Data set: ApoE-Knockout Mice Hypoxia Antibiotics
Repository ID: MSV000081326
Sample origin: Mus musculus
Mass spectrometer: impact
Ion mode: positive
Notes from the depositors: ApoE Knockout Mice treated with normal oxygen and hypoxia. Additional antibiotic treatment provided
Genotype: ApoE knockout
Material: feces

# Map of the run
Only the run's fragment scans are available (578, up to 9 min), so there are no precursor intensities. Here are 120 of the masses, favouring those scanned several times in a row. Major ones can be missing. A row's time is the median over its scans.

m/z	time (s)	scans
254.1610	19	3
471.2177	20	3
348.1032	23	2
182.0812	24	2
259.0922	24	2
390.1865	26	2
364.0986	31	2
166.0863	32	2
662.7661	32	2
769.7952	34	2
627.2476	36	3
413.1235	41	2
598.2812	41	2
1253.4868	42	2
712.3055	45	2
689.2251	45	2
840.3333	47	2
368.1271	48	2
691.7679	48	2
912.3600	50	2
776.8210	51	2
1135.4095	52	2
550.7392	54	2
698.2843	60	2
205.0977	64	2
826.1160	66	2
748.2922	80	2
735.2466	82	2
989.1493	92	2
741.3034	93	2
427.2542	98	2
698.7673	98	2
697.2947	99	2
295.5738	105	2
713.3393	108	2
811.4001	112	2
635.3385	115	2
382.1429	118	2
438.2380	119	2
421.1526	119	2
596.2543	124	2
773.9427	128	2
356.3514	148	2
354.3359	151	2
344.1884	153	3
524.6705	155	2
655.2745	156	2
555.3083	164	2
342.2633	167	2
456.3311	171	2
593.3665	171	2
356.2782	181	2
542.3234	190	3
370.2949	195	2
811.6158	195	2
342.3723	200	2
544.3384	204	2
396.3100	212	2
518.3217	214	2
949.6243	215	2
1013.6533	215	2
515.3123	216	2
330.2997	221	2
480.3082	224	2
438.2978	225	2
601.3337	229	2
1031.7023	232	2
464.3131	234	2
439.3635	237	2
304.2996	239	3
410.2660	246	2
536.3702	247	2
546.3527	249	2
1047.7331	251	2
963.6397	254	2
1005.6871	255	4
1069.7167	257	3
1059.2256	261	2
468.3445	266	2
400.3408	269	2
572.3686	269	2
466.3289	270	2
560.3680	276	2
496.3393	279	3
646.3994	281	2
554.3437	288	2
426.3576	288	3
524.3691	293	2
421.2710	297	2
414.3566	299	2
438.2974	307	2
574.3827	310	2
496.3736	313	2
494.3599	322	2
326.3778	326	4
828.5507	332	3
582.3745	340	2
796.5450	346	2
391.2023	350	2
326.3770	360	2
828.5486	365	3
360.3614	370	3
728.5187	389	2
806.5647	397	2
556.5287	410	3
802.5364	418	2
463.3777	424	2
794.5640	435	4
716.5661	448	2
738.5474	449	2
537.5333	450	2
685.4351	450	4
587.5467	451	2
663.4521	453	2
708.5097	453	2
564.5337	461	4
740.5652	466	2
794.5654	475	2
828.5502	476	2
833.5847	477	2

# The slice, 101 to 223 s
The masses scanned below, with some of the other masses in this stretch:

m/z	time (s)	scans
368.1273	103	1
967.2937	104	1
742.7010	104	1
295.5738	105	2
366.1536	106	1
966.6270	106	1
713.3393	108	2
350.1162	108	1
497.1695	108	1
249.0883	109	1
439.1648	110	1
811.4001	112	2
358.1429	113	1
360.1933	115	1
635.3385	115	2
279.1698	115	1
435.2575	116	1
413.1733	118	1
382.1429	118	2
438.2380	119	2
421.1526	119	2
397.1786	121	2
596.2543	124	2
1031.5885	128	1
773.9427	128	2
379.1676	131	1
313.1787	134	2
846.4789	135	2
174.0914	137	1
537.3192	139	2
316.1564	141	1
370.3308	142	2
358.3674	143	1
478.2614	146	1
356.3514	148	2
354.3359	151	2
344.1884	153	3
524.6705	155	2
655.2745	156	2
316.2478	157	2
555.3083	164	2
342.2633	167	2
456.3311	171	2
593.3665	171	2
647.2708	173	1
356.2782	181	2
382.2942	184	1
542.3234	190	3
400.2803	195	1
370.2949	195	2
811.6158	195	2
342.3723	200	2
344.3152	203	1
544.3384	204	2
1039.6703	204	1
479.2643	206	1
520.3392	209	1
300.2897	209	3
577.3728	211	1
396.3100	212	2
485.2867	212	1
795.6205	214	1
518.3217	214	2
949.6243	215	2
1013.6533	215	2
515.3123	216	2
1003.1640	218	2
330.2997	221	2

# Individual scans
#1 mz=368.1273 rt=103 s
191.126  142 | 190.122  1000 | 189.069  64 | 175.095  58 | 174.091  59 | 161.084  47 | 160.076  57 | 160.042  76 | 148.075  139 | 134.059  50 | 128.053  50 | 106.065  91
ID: Ion formula probably C16H22N3O5S+.
Candidates for C16H21N3O5S [M+H]+, with the chance of each: 39% CC1(C)SC(C(NC(=O)C(N)c2ccccc2)C(=O)O)NC1C(=O)O; 3% CC1(C)SC(C(NC(=O)C(N)c2ccccc2)C2OO2)NC1C(=O)O; 3% CC(C)(S)C(N=CC(NC(=O)C(N)c1ccccc1)C(=O)O)C(=O)O (in silico); 55% something else

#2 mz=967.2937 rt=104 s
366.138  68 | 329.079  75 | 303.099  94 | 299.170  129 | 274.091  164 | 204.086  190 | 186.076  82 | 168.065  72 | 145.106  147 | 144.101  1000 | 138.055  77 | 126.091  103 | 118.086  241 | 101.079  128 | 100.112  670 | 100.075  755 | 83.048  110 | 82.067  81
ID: Fragments with one fitting formula: 126.091 C7H12NO+, 118.086 C5H12NO2+, 100.112 C6H14N+. No confident formula. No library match.

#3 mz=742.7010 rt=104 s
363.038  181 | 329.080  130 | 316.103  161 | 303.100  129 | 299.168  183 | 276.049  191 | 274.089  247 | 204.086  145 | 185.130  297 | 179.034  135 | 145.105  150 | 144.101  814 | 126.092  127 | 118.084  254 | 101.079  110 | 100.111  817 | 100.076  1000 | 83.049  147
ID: Fragments with one fitting formula: 126.092 C7H12NO+, 100.111 C6H14N+, 100.076 C5H10NO+. No confident formula. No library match.

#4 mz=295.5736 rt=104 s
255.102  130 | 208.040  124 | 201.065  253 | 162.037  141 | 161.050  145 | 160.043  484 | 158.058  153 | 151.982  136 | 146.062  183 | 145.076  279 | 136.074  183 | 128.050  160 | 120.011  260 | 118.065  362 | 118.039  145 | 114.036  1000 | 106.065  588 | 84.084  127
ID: No confident formula. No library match.

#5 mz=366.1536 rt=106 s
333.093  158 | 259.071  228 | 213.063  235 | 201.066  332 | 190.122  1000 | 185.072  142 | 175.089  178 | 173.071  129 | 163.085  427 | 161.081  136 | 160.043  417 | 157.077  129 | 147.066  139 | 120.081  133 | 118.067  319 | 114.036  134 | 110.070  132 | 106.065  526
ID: Neutral losses: C6H8O6 to 190.122. Tentatively CC(C)CC1=CC2C(OC(=O)C3OC(O)(CO)C(O)C3O)=CN=C2C=C1 or a related isomer (C18H23NO7, [M+H]+).

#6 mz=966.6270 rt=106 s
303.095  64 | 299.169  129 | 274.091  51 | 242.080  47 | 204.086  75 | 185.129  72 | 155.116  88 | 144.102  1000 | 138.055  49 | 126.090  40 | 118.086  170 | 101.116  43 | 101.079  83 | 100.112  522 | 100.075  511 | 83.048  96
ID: Fragments with one fitting formula: 144.102 C7H14NO2+, 118.086 C5H12NO2+, 100.112 C6H14N+. No confident formula. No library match.

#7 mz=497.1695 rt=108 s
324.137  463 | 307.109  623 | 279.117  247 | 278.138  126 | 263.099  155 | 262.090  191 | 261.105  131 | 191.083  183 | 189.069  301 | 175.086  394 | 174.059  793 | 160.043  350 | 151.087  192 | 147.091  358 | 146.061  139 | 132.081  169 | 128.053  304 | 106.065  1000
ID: Likely calcium adduct ion: CaC17H35N3O9S+.

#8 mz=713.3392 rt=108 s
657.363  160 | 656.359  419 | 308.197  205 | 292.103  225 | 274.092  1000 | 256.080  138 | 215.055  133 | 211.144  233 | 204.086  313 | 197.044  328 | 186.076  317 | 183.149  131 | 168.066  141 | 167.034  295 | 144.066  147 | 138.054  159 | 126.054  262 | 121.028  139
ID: Level 4: C38H45FN8O3S | [M+H]+.

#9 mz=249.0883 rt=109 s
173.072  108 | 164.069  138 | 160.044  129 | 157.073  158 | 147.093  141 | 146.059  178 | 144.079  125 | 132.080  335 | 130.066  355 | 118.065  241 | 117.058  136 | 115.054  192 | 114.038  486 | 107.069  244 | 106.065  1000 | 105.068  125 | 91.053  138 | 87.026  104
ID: Fragments with one fitting formula: 132.080 C9H10N+, 118.065 C8H8N+, 115.054 C9H7+, 106.065 C7H8N+. No confident formula. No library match.

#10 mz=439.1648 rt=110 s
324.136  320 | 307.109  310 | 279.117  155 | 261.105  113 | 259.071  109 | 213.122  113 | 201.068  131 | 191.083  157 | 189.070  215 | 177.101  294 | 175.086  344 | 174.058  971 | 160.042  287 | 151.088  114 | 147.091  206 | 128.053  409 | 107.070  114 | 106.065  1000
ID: Likely formula C19H26N4O6S ([M+H]+, ion C19H27N4O6S+). Class: Carboxylic acids and derivatives. This scan alone may not settle the call.

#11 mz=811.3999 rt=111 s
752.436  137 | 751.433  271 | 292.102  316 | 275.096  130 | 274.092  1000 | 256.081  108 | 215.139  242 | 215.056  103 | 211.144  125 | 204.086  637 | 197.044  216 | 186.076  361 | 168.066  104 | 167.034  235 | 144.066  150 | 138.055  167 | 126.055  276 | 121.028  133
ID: Fragments with one fitting formula: 168.066 C8H10NO3+, 144.066 C6H10NO3+. No confident formula. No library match.

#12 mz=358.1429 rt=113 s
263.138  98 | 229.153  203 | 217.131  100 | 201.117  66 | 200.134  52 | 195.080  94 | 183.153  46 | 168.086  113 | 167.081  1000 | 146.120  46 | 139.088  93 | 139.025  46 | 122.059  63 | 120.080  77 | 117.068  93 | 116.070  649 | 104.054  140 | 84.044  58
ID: Likely formula C15H23N3O5S ([M+H]+, ion C15H24N3O5S+).
Candidates, with the chance of each: 20% CSCCC(NC(=O)C1CCC(=O)N1)C(=O)N1CCCC1C(=O)O as [M+H]+ (in silico); 4% Glu-Met-Pro, CSCCC(NC(=O)C(N)CCC(=O)O)C(=O)N1CCCC1C(=O)O as [M+H-H2O]+; 76% something else

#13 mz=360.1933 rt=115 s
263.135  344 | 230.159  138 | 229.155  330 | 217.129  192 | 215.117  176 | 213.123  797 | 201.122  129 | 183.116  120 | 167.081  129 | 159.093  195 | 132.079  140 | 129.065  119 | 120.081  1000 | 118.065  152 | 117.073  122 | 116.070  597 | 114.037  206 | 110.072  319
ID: Ion formula probably C19H26N3O4+. This scan alone may not settle the call.
Candidates for C19H25N3O4 [M+H]+, with the chance of each: 23% Phe-Pro-Pro, NC(Cc1ccccc1)C(=O)N1CCCC1C(=O)N1CCCC1C(=O)O; 6% Pro-Phe-Pro, O=C(NC(Cc1ccccc1)C(=O)N1CCCC1C(=O)O)C1CCCN1; 71% something else

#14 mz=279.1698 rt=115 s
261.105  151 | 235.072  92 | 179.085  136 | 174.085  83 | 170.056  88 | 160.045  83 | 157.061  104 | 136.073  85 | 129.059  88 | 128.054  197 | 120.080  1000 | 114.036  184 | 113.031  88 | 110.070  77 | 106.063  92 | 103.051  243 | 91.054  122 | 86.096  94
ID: Likely formula C15H22N2O3 ([M+H]+, ion C15H23N2O3+).
Candidates for C15H22N2O3 [M+H]+, with the chance of each: 15% H-Phe-Leu-OH, CC(C)CC(NC(=O)C(N)Cc1ccccc1)C(=O)O; 85% something else

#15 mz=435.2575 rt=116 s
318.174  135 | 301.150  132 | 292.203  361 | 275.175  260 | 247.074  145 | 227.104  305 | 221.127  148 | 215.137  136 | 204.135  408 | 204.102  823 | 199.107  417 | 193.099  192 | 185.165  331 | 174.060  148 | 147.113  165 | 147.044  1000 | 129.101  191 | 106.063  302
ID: Ion formula probably C22H35N4O5+. This scan alone may not settle the call.

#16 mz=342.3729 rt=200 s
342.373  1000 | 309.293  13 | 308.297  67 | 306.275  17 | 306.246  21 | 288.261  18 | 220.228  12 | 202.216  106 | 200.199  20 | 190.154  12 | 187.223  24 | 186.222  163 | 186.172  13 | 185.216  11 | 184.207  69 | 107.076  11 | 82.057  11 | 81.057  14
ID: Ion formula probably C22H48NO+.

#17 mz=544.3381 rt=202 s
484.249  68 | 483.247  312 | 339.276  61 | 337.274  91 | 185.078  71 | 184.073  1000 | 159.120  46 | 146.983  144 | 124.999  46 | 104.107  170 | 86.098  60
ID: Tentatively the lipid LPC 20:4 (C28H50NO7P, [M+H]+).

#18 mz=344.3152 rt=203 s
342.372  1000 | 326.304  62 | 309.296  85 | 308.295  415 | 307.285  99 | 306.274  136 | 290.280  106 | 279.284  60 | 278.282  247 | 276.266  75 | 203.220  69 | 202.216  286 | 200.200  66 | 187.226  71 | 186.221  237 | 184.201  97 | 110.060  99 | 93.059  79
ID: Neutral losses: 2 H2O to 308.295. The ion is C20H42NO3+.

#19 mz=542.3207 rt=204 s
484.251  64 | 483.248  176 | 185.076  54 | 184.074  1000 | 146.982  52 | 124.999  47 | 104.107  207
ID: Neutral losses: C3H9N to 483.248. Ion formula probably C26H50NNaO7P+. Class: Glycerophospholipids.

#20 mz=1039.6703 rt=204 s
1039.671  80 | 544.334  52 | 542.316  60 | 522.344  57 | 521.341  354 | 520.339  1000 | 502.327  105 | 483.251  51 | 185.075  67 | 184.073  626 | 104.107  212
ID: Ion formula probably C52H101N2O14P2+. This scan alone may not settle the call. Much of the strong signal is not assigned to this ion.

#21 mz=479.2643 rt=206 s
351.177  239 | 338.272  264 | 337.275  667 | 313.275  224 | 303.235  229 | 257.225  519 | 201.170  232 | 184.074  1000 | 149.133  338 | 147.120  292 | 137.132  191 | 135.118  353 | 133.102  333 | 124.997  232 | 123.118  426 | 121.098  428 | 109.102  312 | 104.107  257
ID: Fragments with one fitting formula: 137.132 C10H17+, 104.107 C5H14NO+. Commonly read as 104.107 (choline), though other structures fit. No confident formula. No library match.

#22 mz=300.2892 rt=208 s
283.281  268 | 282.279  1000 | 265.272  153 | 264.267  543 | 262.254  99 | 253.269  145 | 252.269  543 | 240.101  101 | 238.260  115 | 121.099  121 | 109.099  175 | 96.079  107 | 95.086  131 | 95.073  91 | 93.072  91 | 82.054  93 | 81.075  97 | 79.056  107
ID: Neutral losses: H2O to 282.279. Tentatively the lipid SPB 18:1;O2 (C18H37NO2, [M+H]+).

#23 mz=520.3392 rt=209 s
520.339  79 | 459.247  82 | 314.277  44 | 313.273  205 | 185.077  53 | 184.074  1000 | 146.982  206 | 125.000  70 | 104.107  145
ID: Tentatively the lipid LPC 18:2 (C26H50NO7P, [M+H]+).

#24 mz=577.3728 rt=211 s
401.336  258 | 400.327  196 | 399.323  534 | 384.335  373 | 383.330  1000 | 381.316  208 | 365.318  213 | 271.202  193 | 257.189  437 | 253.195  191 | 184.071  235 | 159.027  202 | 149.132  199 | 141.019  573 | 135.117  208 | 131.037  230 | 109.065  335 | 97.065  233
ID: The ion is C33H53O8+. Class: Steroids and steroid derivatives.

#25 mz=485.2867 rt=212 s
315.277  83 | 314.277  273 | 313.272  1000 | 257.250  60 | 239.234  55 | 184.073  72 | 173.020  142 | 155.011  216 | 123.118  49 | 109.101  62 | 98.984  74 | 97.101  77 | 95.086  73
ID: Tentative: LPG 16:0 (C22H45O9P, [M+H]+).

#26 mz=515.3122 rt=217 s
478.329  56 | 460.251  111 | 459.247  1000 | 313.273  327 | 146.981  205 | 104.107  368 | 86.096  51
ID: Fragments with one fitting formula: 104.107 C5H14NO+, 86.096 C5H12N+. Commonly read as 104.107 (choline), though other structures fit. No confident formula. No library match.

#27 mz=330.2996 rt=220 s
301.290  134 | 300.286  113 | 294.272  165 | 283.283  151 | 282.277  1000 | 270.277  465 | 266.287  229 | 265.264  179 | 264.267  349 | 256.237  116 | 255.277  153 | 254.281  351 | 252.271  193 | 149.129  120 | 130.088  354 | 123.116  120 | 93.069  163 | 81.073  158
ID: Ion formula probably C19H40NO3+.

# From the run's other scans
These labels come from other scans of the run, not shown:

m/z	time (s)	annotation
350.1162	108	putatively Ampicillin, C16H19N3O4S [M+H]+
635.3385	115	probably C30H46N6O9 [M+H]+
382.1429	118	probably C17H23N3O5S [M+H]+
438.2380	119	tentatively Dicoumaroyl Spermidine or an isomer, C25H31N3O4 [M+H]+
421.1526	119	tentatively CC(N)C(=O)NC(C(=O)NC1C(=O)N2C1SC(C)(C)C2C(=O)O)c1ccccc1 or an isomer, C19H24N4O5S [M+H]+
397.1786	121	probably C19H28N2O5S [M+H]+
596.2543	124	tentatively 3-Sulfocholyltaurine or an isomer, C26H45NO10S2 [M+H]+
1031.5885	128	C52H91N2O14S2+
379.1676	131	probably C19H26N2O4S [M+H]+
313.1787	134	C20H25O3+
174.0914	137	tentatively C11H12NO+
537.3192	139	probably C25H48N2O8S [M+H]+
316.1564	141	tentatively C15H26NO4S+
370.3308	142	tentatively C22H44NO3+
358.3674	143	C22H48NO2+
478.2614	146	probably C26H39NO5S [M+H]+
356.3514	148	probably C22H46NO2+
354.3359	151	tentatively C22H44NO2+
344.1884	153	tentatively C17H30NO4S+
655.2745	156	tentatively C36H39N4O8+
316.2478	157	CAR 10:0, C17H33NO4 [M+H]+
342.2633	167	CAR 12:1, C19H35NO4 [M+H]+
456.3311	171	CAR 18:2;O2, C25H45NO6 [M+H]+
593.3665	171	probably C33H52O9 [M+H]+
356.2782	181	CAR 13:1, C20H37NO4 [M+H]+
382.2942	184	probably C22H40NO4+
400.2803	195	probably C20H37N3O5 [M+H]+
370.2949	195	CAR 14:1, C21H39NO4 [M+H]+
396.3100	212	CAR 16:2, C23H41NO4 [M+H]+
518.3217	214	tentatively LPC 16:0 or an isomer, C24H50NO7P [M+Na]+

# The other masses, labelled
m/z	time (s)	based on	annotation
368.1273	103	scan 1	tentatively C16H22N3O5S+
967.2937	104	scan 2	unassigned
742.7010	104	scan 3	unassigned
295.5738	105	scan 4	unassigned
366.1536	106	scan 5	tentatively CC(C)CC1=CC2C(OC(=O)C3OC(O)(CO)C(O)C3O)=CN=C2C=C1 or an isomer, C18H23NO7 [M+H]+
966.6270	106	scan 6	unassigned
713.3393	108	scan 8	probably C38H45FN8O3S [M+H]+
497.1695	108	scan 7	probably a calcium adduct ion
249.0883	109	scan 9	unassigned
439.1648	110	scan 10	probably C19H26N4O6S [M+H]+
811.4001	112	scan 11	unassigned
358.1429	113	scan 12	probably C15H23N3O5S [M+H]+
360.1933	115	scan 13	tentatively C19H26N3O4+
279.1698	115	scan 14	probably C15H22N2O3 [M+H]+
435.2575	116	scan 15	tentatively C22H35N4O5+
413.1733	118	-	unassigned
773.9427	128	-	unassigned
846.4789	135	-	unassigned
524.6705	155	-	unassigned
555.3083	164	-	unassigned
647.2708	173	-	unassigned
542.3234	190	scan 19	tentatively C26H50NNaO7P+
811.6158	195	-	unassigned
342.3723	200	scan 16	tentatively C22H48NO+
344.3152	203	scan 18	probably C20H42NO3+
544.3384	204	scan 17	tentatively LPC 20:4, C28H50NO7P [M+H]+
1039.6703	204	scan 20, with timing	probably [2M+H]+ of the molecule that gives 520.3392 (tentatively LPC 18:2)
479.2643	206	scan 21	unassigned
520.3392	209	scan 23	tentatively LPC 18:2, C26H50NO7P [M+H]+
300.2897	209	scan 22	tentatively SPB 18:1;O2, C18H37NO2 [M+H]+
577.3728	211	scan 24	C33H53O8+
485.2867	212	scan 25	tentatively LPG 16:0 or an isomer, C22H45O9P [M+H]+
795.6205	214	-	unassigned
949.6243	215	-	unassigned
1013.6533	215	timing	probably [2M+Na]+ of the molecule that gives 518.3217 (tentatively LPC 16:0 or an isomer)
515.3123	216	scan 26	unassigned
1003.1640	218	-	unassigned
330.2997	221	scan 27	tentatively C19H40NO3+

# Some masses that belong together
- At 209 s, 2 masses probably come from one molecule, tentatively LPC 18:2 (C26H50NO7P): 520.3392 [M+H]+ and 1039.6703 [2M+H]+.
- At 214 s, 2 masses probably come from one molecule, tentatively LPC 16:0 or an isomer (C24H50NO7P): 518.3217 [M+Na]+ and 1013.6533 [2M+Na]+.